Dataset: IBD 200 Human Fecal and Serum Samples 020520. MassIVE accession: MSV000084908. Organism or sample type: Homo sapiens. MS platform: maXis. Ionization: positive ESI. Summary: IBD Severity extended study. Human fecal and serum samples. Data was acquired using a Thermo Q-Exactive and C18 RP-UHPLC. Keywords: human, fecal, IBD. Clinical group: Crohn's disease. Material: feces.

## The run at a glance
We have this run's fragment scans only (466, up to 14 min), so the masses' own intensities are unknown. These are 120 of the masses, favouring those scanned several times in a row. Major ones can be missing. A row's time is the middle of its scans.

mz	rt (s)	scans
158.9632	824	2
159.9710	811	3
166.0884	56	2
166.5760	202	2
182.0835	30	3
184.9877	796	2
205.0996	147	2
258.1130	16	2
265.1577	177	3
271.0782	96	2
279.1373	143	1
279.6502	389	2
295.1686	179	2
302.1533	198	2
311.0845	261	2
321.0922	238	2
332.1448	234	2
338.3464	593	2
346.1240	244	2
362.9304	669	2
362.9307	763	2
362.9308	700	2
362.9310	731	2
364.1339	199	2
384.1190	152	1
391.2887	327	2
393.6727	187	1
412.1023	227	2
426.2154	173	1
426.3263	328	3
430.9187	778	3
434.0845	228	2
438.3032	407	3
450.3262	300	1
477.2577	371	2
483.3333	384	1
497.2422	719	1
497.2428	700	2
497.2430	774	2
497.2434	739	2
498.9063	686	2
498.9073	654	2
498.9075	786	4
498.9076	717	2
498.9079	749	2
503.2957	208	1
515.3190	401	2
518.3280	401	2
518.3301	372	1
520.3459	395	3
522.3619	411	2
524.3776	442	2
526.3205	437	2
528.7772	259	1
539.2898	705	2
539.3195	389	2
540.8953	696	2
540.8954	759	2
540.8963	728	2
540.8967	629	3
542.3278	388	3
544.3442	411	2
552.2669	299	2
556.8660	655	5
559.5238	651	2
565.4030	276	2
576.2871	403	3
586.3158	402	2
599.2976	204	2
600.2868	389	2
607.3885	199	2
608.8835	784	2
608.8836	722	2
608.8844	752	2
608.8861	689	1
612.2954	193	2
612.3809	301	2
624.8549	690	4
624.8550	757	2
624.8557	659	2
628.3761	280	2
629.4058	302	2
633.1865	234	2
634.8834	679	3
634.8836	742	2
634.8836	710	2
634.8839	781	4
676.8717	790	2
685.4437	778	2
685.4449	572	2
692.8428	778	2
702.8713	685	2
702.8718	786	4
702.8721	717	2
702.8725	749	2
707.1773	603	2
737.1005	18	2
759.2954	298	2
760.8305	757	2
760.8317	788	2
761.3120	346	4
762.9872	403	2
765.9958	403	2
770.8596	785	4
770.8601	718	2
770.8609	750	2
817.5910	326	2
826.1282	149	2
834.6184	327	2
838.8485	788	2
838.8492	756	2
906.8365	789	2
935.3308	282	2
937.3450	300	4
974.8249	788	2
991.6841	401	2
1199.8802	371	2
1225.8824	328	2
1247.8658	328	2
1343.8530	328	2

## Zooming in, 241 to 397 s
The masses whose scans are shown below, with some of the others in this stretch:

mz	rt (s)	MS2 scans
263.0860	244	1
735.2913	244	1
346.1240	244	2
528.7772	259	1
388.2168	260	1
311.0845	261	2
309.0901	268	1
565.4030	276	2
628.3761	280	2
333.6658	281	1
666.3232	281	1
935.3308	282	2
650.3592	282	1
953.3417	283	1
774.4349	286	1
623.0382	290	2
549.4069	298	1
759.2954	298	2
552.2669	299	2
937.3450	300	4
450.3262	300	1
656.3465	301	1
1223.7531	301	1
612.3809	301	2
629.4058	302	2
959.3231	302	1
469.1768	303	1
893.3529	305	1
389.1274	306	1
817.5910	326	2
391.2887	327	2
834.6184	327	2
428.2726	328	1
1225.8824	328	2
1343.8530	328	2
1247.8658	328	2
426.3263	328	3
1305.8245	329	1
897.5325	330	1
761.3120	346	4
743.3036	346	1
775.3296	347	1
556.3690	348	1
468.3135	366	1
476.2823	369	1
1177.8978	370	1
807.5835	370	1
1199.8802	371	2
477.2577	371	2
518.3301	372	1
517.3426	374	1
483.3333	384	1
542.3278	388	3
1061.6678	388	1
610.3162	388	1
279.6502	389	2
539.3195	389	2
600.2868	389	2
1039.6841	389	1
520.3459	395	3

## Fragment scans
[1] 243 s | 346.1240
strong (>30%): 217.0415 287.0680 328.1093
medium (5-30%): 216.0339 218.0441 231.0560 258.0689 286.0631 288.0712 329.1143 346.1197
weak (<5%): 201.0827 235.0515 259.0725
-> [M+H]+ of C17H16FN3O4, probably 3-oxociprofloxacin, O=C1CN(c2cc3c(cc2F)c(=O)c(C(=O)O)cn3C2CC2)CCN1. Class: Quinolines and derivatives.
Structure candidates for C17H16FN3O4 [M+H]+, most likely first: 0.71 3-oxociprofloxacin, O=C1CN(c2cc3c(cc2F)c(=O)c(C(=O)O)cn3C2CC2)CCN1; 0.29 something else
Peaks: 286.0631 C14H9FN3O3+; 287.0680 C16H12FO4+; 328.1093 C17H15FN3O3+; 346.1197 precursor

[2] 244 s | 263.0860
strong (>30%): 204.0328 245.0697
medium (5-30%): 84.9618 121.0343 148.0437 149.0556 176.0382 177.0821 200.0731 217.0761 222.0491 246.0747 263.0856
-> Ion C13H12FN2O3+, likely [M+H]+ of C13H11FN2O3; structure open. Class: Quinolines and derivatives.
Structure candidates for C13H11FN2O3 [M+H]+, most likely first: 0.41 Nc1cc2c(cc1F)c(=O)c(C(=O)O)cn2C1CC1; 0.03 Nc1c(F)ccc2c1c(=O)c(C(=O)O)cn2C1CC1; 0.56 something else
Peaks: 177.0821 C10H10FN2+; 217.0761 C12H10FN2O+; 245.0697 C13H10FN2O2+; 263.0856 precursor

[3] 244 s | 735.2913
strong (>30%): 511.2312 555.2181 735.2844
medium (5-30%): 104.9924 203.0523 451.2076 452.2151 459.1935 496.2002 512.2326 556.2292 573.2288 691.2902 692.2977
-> [M+Na]+ of C34H48O16; a weak lead is Nomilinic acid glycoside, CC(=O)OC(CC(=O)O)C1(C)C(C(C)(C)O)CC(=O)C2(C)C1CCC(C)(C(OC1OC(CO)C(O)C(O)C1O)c1ccoc1)C21OC1C(=O)O or something close to it.
Structure candidates for C34H48O16 [M+Na]+, most likely first: 0.15 Nomilinic acid glycoside, CC(=O)OC(CC(=O)O)C1(C)C(C(C)(C)O)CC(=O)C2(C)C1CCC(C)(C(OC1OC(CO)C(O)C(O)C1O)c1ccoc1)C21OC1C(=O)O; 0.85 something else
Peaks: 203.0523 C6H12NaO6+; 459.1935 C23H32NaO8+; 555.2181 C28H36NaO10+; 573.2288 C28H38NaO11+; 691.2902 C33H48NaO14+; 735.2844 precursor

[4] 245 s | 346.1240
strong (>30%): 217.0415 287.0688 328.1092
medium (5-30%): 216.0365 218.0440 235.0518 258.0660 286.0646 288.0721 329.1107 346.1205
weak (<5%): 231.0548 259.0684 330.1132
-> [M+H]+ of C17H16FN3O4, probably 3-oxociprofloxacin, O=C1CN(c2cc3c(cc2F)c(=O)c(C(=O)O)cn3C2CC2)CCN1. Class: Quinolines and derivatives.
Structure candidates for C17H16FN3O4 [M+H]+, most likely first: 0.72 3-oxociprofloxacin, O=C1CN(c2cc3c(cc2F)c(=O)c(C(=O)O)cn3C2CC2)CCN1; 0.28 something else
Peaks: 286.0646 C14H9FN3O3+; 287.0688 C16H12FO4+; 328.1092 C17H15FN3O3+; 346.1205 precursor

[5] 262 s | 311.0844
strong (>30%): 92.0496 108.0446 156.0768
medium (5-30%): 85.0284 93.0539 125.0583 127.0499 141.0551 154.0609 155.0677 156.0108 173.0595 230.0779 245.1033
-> [M+H]+ of C12H14N4O4S; best candidate, uncertain: Sulfadimethoxine, COc1cc(NS(=O)(=O)c2ccc(N)cc2)nc(OC)n1. This scan alone may not settle the call.
Structure candidates for C12H14N4O4S [M+H]+, most likely first: 0.64 Sulfadimethoxine, COc1cc(NS(=O)(=O)c2ccc(N)cc2)nc(OC)n1; 0.06 Sulfadoxine, COc1ncnc(NS(=O)(=O)c2ccc(N)cc2)c1OC; 0.05 sulphamoprine, COc1cc(OC)nc(NS(=O)(=O)c2ccc(N)cc2)n1; 0.25 something else
Peaks: 85.0284 C4H5O2+; 92.0496 C6H6N+; 108.0446 C6H6NO+; 127.0499 C5H7N2O2+; 141.0551 C7H9O3+; 154.0609 C6H8N3O2+; 156.0108 C6H6NO2S+; 156.0768 C6H10N3O2+; 245.1033 C12H13N4O2+

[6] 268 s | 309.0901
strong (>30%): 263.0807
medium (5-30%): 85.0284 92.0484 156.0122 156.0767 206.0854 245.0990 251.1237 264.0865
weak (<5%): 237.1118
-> Tentative composition C17H13N2O4+.
Structure candidates for C17H12N2O4 [M+H]+, most likely first: 0.40 Flazin, O=C(O)c1cc2c([nH]c3ccccc32)c(-c2ccc(CO)o2)n1; 0.60 something else
Peaks: 85.0284 C4H5O2+; 92.0484 C6H6N+; 263.0807 C16H11N2O2+

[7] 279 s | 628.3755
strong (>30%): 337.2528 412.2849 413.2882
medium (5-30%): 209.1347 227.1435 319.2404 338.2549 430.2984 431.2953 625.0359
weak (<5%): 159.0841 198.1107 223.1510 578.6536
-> Ion C32H54NO11+, likely [M+H]+ of C32H53NO11; structure open. This scan alone may not settle the call.
Structure candidates for C32H53NO11 [M+H]+, most likely first: 0.13 CC(CCC(=O)NCC(=O)O)C1CCC2C3C(O)CC4CC(OC5OC(CO)C(O)C(O)C5O)CCC4(C)C3CC(O)C12C (in silico); 0.87 something else
Peaks: 209.1347 C16H17+; 227.1435 C16H19O+; 319.2404 C24H31+; 337.2528 C24H33O+; 430.2984 C26H40NO4+

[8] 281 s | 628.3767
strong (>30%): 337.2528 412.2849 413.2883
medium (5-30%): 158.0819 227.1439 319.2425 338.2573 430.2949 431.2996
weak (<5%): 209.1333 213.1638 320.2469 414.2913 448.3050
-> Ion C32H54NO11+, likely [M+H]+ of C32H53NO11; structure open. This scan alone may not settle the call.
Structure candidates for C32H53NO11 [M+H]+, most likely first: 0.13 CC(CCC(=O)NCC(=O)O)C1CCC2C3C(O)CC4CC(OC5OC(CO)C(O)C(O)C5O)CCC4(C)C3CC(O)C12C (in silico); 0.87 something else
Peaks: 158.0819 C7H12NO3+; 209.1333 C16H17+; 227.1439 C16H19O+; 319.2425 C24H31+; 337.2528 C24H33O+; 430.2949 C26H40NO4+

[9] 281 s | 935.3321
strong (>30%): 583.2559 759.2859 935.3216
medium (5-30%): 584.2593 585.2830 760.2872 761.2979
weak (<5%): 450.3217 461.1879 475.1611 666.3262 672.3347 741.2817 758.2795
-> Tentative composition C45H51N4O18+.

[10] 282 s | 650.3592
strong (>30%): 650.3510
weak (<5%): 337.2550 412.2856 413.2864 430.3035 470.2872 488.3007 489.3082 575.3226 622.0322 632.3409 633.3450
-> Appears at about the same time as scan 7, and the two masses fit one molecule, C32H53NO11, as [M+H]+ there and [M+Na]+ here. The ion is then C32H53NNaO11+.
Peaks: 470.2872 C26H41NNaO5+; 632.3409 C32H51NNaO10+; 650.3510 precursor

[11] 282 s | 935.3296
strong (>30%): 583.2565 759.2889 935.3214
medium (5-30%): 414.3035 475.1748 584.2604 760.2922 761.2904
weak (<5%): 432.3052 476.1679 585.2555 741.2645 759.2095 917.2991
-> Tentative composition C45H51N4O18+. Another ion of the same compound would help confirm this.

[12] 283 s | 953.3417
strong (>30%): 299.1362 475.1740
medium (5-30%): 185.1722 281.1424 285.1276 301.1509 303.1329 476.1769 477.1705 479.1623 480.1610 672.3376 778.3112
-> Ion C45H53N4O19+, likely [M+H]+ of C45H52N4O19; structure open.

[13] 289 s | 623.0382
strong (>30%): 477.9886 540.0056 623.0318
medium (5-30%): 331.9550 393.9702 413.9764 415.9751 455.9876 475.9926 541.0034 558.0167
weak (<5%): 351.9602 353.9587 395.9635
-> Likely inorganic or metal-containing ion. This scan alone may not settle the call.

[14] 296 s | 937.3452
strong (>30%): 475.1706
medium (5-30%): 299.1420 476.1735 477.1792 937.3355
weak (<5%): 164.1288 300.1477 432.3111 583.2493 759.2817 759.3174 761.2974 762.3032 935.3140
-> [M+H]+ of C45H52N4O18; a weak lead is Bilirubin diglucuronide, C=CC1=C(C)C(=Cc2[nH]c(Cc3[nH]c(C=C4NC(=O)C(C)=C4C=C)c(C)c3CCC(=O)OC3OC(C(=O)O)C(O)C(O)C3O)c(CCC(=O)OC3OC(C(=O)O)C(O)C(O)C3O)c2C)NC1=O or something close to it. Class: Tetrapyrroles and derivatives.
Structure candidates for C45H52N4O18 [M+H]+, most likely first: 0.32 Bilirubin diglucuronide, C=CC1=C(C)C(=Cc2[nH]c(Cc3[nH]c(C=C4NC(=O)C(C)=C4C=C)c(C)c3CCC(=O)OC3OC(C(=O)O)C(O)C(O)C3O)c(CCC(=O)OC3OC(C(=O)O)C(O)C(O)C3O)c2C)NC1=O; 0.68 something else
Peaks: 164.1288 C7H18NO3+; 937.3355 precursor

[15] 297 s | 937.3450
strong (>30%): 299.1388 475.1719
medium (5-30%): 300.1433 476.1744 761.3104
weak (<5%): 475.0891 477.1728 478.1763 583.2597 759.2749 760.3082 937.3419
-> [M+H]+ of C45H52N4O18; a weak lead is Bilirubin diglucuronide, C=CC1=C(C)C(=Cc2[nH]c(Cc3[nH]c(C=C4NC(=O)C(C)=C4C=C)c(C)c3CCC(=O)OC3OC(C(=O)O)C(O)C(O)C3O)c(CCC(=O)OC3OC(C(=O)O)C(O)C(O)C3O)c2C)NC1=O or something close to it. Class: Tetrapyrroles and derivatives.
Structure candidates for C45H52N4O18 [M+H]+, most likely first: 0.30 Bilirubin diglucuronide, C=CC1=C(C)C(=Cc2[nH]c(Cc3[nH]c(C=C4NC(=O)C(C)=C4C=C)c(C)c3CCC(=O)OC3OC(C(=O)O)C(O)C(O)C3O)c(CCC(=O)OC3OC(C(=O)O)C(O)C(O)C3O)c2C)NC1=O; 0.04 C=CC1=C(C)C(OC(=O)C2OC(O)C(O)C(O)C2O)=NC1=Cc1[nH]c(Cc2[nH]c(C=C3N=C(OC(=O)C4OC(O)C(O)C(O)C4O)C(C=C)=C3C)c(C)c2CCC(=O)O)c(CCC(=O)O)c1C; 0.66 something else
Peaks: 299.1388 C17H19N2O3+; 937.3419 precursor

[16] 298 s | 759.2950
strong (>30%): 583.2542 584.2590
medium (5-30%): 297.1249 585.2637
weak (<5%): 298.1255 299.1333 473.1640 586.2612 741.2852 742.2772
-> Tentative composition C39H43N4O12+. This scan alone may not settle the call.
Peaks: 583.2542 C33H35N4O6+

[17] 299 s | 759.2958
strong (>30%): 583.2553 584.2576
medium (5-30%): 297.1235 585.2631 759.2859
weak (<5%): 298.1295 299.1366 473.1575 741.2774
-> Ion C39H43N4O12+, likely [M+H]+ of C39H42N4O12; structure open. This scan alone may not settle the call.
Peaks: 297.1235 C17H17N2O3+; 583.2553 C33H35N4O6+; 759.2859 precursor

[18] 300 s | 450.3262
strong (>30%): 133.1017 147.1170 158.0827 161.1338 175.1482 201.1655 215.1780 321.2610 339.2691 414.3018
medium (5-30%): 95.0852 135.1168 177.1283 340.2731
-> Glycoursodeoxycholic acid, CC(CCC(=O)NCC(=O)O)C1CCC2C3C(O)CC4CC(O)CCC4(C)C3CCC12C or a close isomer (C26H43NO5, [M+H]+). Class: Steroids and steroid derivatives.
Peaks: 95.0852 C7H11+; 133.1017 C10H13+; 135.1168 C10H15+; 147.1170 C11H15+; 158.0827 C7H12NO3+; 161.1338 C12H17+; 175.1482 C13H19+; 177.1283 C12H17O+; 201.1655 C15H21+; 215.1780 C16H23+; 339.2691 C24H35O+; 414.3018 C26H40NO3+

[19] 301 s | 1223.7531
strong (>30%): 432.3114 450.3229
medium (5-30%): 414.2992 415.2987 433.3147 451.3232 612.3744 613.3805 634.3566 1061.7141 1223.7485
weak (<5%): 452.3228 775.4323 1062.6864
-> Tentative composition C64H107N2O20+. Another ion of the same compound would help confirm this.
Peaks: 414.2992 C26H40NO3+; 432.3114 C26H42NO4+; 450.3229 C26H44NO5+; 1223.7485 precursor

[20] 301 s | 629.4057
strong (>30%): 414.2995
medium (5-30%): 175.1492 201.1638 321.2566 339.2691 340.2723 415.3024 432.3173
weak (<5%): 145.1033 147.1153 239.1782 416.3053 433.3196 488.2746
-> Ion C32H57N2O10+, likely [M+NH4]+ of C32H53NO10; structure open. Class: Steroids and steroid derivatives.
Structure candidates for C32H53NO10 [M+NH4]+, most likely first: 0.08 CC(CCC(=O)NCC(=O)O)C1CCC2C3C(O)CC4CC(OC5OC(CO)C(O)C(O)C5O)CCC4(C)C3CCC12C (in silico); 0.03 CC(CCC(=O)NCC(=O)O)C1CCC2C3CCC4CC(OC5OC(CO)C(O)C(O)C5O)CCC4(C)C3CC(O)C12C; 0.03 CC(CCC(=O)NCC(=O)O)C1CCC2C3C(OC4OC(CO)C(O)C(O)C4O)CC4CC(O)CCC4(C)C3CCC12C (in silico); 0.86 something else
Peaks: 175.1492 C13H19+; 201.1638 C15H21+; 339.2691 C24H35O+

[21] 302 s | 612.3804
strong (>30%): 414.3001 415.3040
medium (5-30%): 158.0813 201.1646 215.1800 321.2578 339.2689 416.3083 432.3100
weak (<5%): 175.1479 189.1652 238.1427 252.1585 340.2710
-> Appears at about the same time as scan 20, and the two masses fit one molecule, C32H53NO10, as [M+NH4]+ there and [M+H]+ here. The ion is then C32H54NO10+.
Structure candidates for C32H53NO10 [M+H]+, most likely first: 0.11 CC(CCC(=O)NCC(=O)O)C1CCC2C3C(O)CC4CC(OC5OC(CO)C(O)C(O)C5O)CCC4(C)C3CCC12C (in silico); 0.06 CC(CCC(=O)NCC(=O)O)C1CCC2C3CCC4CC(OC5OC(CO)C(O)C(O)C5O)CCC4(C)C3CC(O)C12C; 0.83 something else
Peaks: 158.0813 C7H12NO3+; 175.1479 C13H19+; 201.1646 C15H21+; 215.1800 C16H23+; 321.2578 C24H33+; 339.2689 C24H35O+; 414.3001 C26H40NO3+; 432.3100 C26H42NO4+

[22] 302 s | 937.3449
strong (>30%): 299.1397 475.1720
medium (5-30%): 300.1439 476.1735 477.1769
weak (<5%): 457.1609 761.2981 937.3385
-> [M+H]+ of C45H52N4O18; a weak lead is Bilirubin diglucuronide, C=CC1=C(C)C(=Cc2[nH]c(Cc3[nH]c(C=C4NC(=O)C(C)=C4C=C)c(C)c3CCC(=O)OC3OC(C(=O)O)C(O)C(O)C3O)c(CCC(=O)OC3OC(C(=O)O)C(O)C(O)C3O)c2C)NC1=O or something close to it. Class: Tetrapyrroles and derivatives.
Structure candidates for C45H52N4O18 [M+H]+, most likely first: 0.30 Bilirubin diglucuronide, C=CC1=C(C)C(=Cc2[nH]c(Cc3[nH]c(C=C4NC(=O)C(C)=C4C=C)c(C)c3CCC(=O)OC3OC(C(=O)O)C(O)C(O)C3O)c(CCC(=O)OC3OC(C(=O)O)C(O)C(O)C3O)c2C)NC1=O; 0.04 C=CC1=C(C)C(OC(=O)C2OC(O)C(O)C(O)C2O)=NC1=Cc1[nH]c(Cc2[nH]c(C=C3N=C(OC(=O)C4OC(O)C(O)C(O)C4O)C(C=C)=C3C)c(C)c2CCC(=O)O)c(CCC(=O)O)c1C; 0.66 something else

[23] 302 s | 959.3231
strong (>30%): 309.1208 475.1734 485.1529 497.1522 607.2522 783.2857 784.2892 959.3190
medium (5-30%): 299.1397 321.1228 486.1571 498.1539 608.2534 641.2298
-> Appears at about the same time as scan 14, and the two masses fit one molecule, C45H52N4O18, as [M+H]+ there and [M+Na]+ here. The ion is then C45H52N4NaO18+.
Structure candidates for C45H52N4O18 [M+Na]+, most likely first: 0.18 Bilirubin diglucuronide, C=CC1=C(C)C(=Cc2[nH]c(Cc3[nH]c(C=C4NC(=O)C(C)=C4C=C)c(C)c3CCC(=O)OC3OC(C(=O)O)C(O)C(O)C3O)c(CCC(=O)OC3OC(C(=O)O)C(O)C(O)C3O)c2C)NC1=O; 0.82 something else

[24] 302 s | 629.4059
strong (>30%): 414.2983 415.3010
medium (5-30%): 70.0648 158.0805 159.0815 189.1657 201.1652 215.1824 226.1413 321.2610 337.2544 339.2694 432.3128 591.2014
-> Ion C32H57N2O10+, likely [M+NH4]+ of C32H53NO10; structure open. Class: Steroids and steroid derivatives.
Structure candidates for C32H53NO10 [M+NH4]+, most likely first: 0.08 CC(CCC(=O)NCC(=O)O)C1CCC2C3C(O)CC4CC(OC5OC(CO)C(O)C(O)C5O)CCC4(C)C3CCC12C (in silico); 0.03 CC(CCC(=O)NCC(=O)O)C1CCC2C3CCC4CC(OC5OC(CO)C(O)C(O)C5O)CCC4(C)C3CC(O)C12C; 0.03 CC(CCC(=O)NCC(=O)O)C1CCC2C3C(OC4OC(CO)C(O)C(O)C4O)CC4CC(O)CCC4(C)C3CCC12C (in silico); 0.86 something else
Peaks: 70.0648 C4H8N+; 158.0805 C7H12NO3+; 159.0815 C11H11O+; 189.1657 C14H21+; 201.1652 C15H21+; 226.1413 C12H20NO3+; 339.2694 C24H35O+; 432.3128 C26H42NO4+

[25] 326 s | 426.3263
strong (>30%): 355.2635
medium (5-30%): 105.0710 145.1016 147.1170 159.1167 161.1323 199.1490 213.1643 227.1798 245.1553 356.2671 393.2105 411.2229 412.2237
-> cholic acid, CC(CCC(=O)O)C1CCC2C3C(O)CC4CC(O)CCC4(C)C3CC(O)C12C or a close isomer (C24H40O5, [M+NH4]+). Class: Steroids and steroid derivatives.
Structure candidates for C24H40O5 [M+NH4]+, most likely first: 0.28 cholic acid, CC(CCC(=O)O)C1CCC2C3C(O)CC4CC(O)CCC4(C)C3CC(O)C12C; 0.07 CC(CCC(=O)O)C1C(O)CC2C3C(O)CC4CCCCC4(C)C3CC(O)C21C; 0.07 CC(CCC(=O)O)C1CC(O)C2C3CCC4CC(O)CCC4(C)C3C(O)CC12C; 0.06 1,3,12-Trihydroxycholan-24-oic acid, CC(CCC(=O)O)C1CCC2C3CCC4CC(O)CC(O)C4(C)C3CC(O)C12C; 0.06 avicholic acid, CC(CCC(=O)O)C1C(O)CC2C3C(O)CC4CC(O)CCC4(C)C3CCC21C; 0.46 something else
Peaks: 105.0710 C8H9+; 145.1016 C11H13+; 147.1170 C11H15+; 159.1167 C12H15+; 161.1323 C12H17+; 199.1490 C15H19+; 213.1643 C16H21+; 227.1798 C17H23+; 355.2635 C24H35O2+

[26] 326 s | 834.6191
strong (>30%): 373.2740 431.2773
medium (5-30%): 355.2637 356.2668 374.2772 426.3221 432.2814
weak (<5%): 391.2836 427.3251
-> Elutes with scan 25, and together they fit one molecule, C24H40O5, as [M+NH4]+ there and [2M+NH4]+ here. That would make the ion C48H84NO10+.
Peaks: 355.2637 C24H35O2+; 373.2740 C24H37O3+; 391.2836 C24H39O4+; 426.3221 C24H44NO5+

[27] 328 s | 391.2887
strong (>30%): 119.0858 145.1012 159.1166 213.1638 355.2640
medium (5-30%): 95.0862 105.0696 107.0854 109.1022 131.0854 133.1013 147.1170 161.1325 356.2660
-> Elutes with scan 25, and together they fit one molecule, C24H40O5, as [M+NH4]+ there and [M+H-H2O]+ here. The ion is then C24H39O4+.
Structure candidates for C24H38O4 [M+H]+, most likely first: 0.10 CC(CCC(=O)O)C1CCC2C3CC(=O)C4CC(O)CCC4(C)C3CCC12C; 0.04 3beta,7beta-Dihydroxychol-5-en-24-oic Acid, CC(CCC(=O)O)C1CCC2C3C(O)C=C4CC(O)CCC4(C)C3CCC12C; 0.86 something else
Peaks: 95.0862 C7H11+; 105.0696 C8H9+; 107.0854 C8H11+; 109.1022 C8H13+; 119.0858 C9H11+; 131.0854 C10H11+; 133.1013 C10H13+; 145.1012 C11H13+; 147.1170 C11H15+; 159.1166 C12H15+; 161.1325 C12H17+; 213.1638 C16H21+; 355.2640 C24H35O2+

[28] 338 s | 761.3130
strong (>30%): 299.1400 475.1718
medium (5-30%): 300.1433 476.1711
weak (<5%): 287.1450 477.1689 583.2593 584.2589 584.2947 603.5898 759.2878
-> [M+H]+ of C39H44N4O12; a weak lead is Bilirubin glucuronide, C=CC1=C(C)C(=Cc2[nH]c(Cc3[nH]c(C=C4NC(=O)C(C)=C4C=C)c(C)c3CCC(=O)O)c(CCC(=O)OC3OC(C(=O)O)C(O)C(O)C3O)c2C)NC1=O or something close to it. Class: Tetrapyrroles and derivatives.
Structure candidates for C39H44N4O12 [M+H]+, most likely first: 0.23 Bilirubin glucuronide, C=CC1=C(C)C(=Cc2[nH]c(Cc3[nH]c(C=C4NC(=O)C(C)=C4C=C)c(C)c3CCC(=O)O)c(CCC(=O)OC3OC(C(=O)O)C(O)C(O)C3O)c2C)NC1=O; 0.21 mono(glucosyluronic acid)bilirubin, C=CC1=C(C)C(=Cc2[nH]c(Cc3[nH]c(C=C4NC(=O)C(C)=C4C=C)c(C)c3CCC(=O)OC3OC(C(=O)O)C(O)C(O)C3O)c(CCC(=O)O)c2C)NC1=O; 0.03 C=CC1=C(C)C(=Cc2[nH]c(Cc3[nH]c(C=C4NC(=O)C(C)=C4C=C)c(C)c3CCC(=O)O)c(CCC(=O)OC3C(O)C(O)OC(C(=O)O)C3O)c2C)NC1=O; 0.03 C=CC1=C(C)C(=Cc2[nH]c(Cc3[nH]c(C=C4NC(=O)C(C)=C4C=C)c(C)c3CCC(=O)O)c(CCC(=O)OC3C(O)OC(C(=O)O)C(O)C3O)c2C)NC1=O; 0.50 something else

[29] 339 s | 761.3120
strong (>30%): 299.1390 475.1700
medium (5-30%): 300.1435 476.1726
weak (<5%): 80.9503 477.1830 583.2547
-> [M+H]+ of C39H44N4O12; a weak lead is Bilirubin glucuronide, C=CC1=C(C)C(=Cc2[nH]c(Cc3[nH]c(C=C4NC(=O)C(C)=C4C=C)c(C)c3CCC(=O)O)c(CCC(=O)OC3OC(C(=O)O)C(O)C(O)C3O)c2C)NC1=O or something close to it. Class: Tetrapyrroles and derivatives.
Structure candidates for C39H44N4O12 [M+H]+, most likely first: 0.23 Bilirubin glucuronide, C=CC1=C(C)C(=Cc2[nH]c(Cc3[nH]c(C=C4NC(=O)C(C)=C4C=C)c(C)c3CCC(=O)O)c(CCC(=O)OC3OC(C(=O)O)C(O)C(O)C3O)c2C)NC1=O; 0.21 mono(glucosyluronic acid)bilirubin, C=CC1=C(C)C(=Cc2[nH]c(Cc3[nH]c(C=C4NC(=O)C(C)=C4C=C)c(C)c3CCC(=O)OC3OC(C(=O)O)C(O)C(O)C3O)c(CCC(=O)O)c2C)NC1=O; 0.03 C=CC1=C(C)C(=Cc2[nH]c(Cc3[nH]c(C=C4NC(=O)C(C)=C4C=C)c(C)c3CCC(=O)O)c(CCC(=O)OC3C(O)C(O)OC(C(=O)O)C3O)c2C)NC1=O; 0.03 C=CC1=C(C)C(=Cc2[nH]c(Cc3[nH]c(C=C4NC(=O)C(C)=C4C=C)c(C)c3CCC(=O)O)c(CCC(=O)OC3C(O)OC(C(=O)O)C(O)C3O)c2C)NC1=O; 0.50 something else
Peaks: 299.1390 C17H19N2O3+

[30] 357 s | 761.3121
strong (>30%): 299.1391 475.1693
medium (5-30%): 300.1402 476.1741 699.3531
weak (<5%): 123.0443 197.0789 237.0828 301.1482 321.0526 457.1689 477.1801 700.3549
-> Tentative composition C39H45N4O12+.
Peaks: 299.1391 C17H19N2O3+

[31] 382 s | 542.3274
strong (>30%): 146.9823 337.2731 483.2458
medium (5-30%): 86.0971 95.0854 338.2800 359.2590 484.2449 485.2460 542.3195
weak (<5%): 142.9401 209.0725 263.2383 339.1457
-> Ion C26H50NNaO7P+, likely [M+Na]+ of C26H50NO7P; structure open. Class: Glycerophospholipids.
Peaks: 86.0971 C5H12N+; 95.0854 C7H11+; 263.2383 C18H31O+; 483.2458 C23H41NaO7P+; 484.2449 C22H40NNaO7P+; 542.3195 precursor

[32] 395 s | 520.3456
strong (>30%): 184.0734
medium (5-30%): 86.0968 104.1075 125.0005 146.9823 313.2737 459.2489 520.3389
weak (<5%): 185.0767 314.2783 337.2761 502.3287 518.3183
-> Tentatively the lipid LPC 18:2 (C26H50NO7P, [M+H]+).
Peaks: 86.0968 C5H12N+; 104.1075 C5H14NO+; 125.0005 C2H6O4P+; 146.9823 C4H4O4P+; 313.2737 C19H37O3+; 502.3287 C26H49NO6P+; 520.3389 precursor

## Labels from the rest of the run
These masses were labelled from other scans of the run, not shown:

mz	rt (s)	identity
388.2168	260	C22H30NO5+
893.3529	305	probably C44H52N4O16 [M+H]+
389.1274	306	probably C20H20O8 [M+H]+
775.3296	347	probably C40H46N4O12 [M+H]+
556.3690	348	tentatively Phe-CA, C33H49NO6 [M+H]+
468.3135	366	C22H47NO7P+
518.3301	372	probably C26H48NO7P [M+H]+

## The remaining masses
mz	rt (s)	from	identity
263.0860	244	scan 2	probably C13H11FN2O3 [M+H]+
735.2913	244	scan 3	tentatively Nomilinic acid glycoside or an isomer, C34H48O16 [M+Na]+
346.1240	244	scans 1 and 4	likely 3-oxociprofloxacin, C17H16FN3O4 [M+H]+
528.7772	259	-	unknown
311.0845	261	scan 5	tentatively Sulfadimethoxine, C12H14N4O4S [M+H]+, often an added standard
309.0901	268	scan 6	tentatively C17H13N2O4+
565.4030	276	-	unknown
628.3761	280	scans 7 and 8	probably C32H53NO11 [M+H]+
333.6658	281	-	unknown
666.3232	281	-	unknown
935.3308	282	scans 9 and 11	tentatively C45H51N4O18+
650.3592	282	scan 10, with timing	probably [M+Na]+ of the molecule that gives 628.3761 (C32H53NO11)
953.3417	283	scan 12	probably C45H52N4O19 [M+H]+
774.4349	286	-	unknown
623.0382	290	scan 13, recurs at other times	probably an inorganic or metal-containing ion (perhaps background, or a peak's tail)
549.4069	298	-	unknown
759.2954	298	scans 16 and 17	probably C39H42N4O12 [M+H]+
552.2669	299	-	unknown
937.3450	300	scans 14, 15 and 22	tentatively Bilirubin diglucuronide or an isomer, C45H52N4O18 [M+H]+
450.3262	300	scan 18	Glycoursodeoxycholic acid or an isomer, C26H43NO5 [M+H]+
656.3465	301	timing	probably [M+2Na-H]+ of the molecule that gives 612.3809 (C32H53NO10)
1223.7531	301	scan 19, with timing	probably [2M+H]+ of the molecule that gives 612.3809 (C32H53NO10)
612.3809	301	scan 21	probably C32H53NO10 [M+H]+
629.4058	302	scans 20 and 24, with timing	probably [M+NH4]+ of the molecule that gives 612.3809 (C32H53NO10)
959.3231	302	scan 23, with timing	probably [M+Na]+ of the molecule that gives 937.3450 (tentatively Bilirubin diglucuronide or an isomer)
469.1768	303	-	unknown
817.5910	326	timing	probably [2M+H]+ of the molecule that gives 426.3263 (cholic acid or an isomer)
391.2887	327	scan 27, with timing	probably [M+H-H2O]+ of the molecule that gives 426.3263 (cholic acid or an isomer)
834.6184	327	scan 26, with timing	probably [2M+NH4]+ of the molecule that gives 426.3263 (cholic acid or an isomer)
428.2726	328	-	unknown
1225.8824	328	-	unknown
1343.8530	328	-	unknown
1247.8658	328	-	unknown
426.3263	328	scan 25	cholic acid or an isomer, C24H40O5 [M+NH4]+
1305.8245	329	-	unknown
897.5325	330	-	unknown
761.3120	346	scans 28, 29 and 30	tentatively Bilirubin glucuronide or an isomer, C39H44N4O12 [M+H]+
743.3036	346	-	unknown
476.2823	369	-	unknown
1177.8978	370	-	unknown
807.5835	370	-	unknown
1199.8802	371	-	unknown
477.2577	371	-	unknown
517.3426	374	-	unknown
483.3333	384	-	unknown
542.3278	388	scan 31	probably C26H50NO7P [M+Na]+
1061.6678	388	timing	probably [2M+Na]+ of the molecule that gives 542.3278 (C26H50NO7P)
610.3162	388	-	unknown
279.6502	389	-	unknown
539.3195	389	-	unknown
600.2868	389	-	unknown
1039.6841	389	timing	probably [2M+H]+ of the molecule that gives 542.3278 (C26H50NO7P)
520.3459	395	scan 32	tentatively LPC 18:2, C26H50NO7P [M+H]+

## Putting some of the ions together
- At 280 s, 2 masses probably come from one molecule, C32H53NO11: 628.3761 [M+H]+ and 650.3592 [M+Na]+.
- At 300 s, 2 masses probably come from one molecule, tentatively Bilirubin diglucuronide or an isomer (C45H52N4O18): 937.3450 [M+H]+ and 959.3231 [M+Na]+.
- At 301 s, 4 masses probably come from one molecule, C32H53NO10: 612.3809 [M+H]+, 629.4058 [M+NH4]+, 656.3465 [M+2Na-H]+ and 1223.7531 [2M+H]+.
- At 328 s, 4 masses probably come from one molecule, cholic acid or an isomer (C24H40O5): 426.3263 [M+NH4]+, 391.2887 [M+H-H2O]+, 817.5910 [2M+H]+ and 834.6184 [2M+NH4]+.
- At 388 s, 3 masses probably come from one molecule, C26H50NO7P: 542.3278 [M+Na]+, 1039.6841 [2M+H]+ and 1061.6678 [2M+Na]+.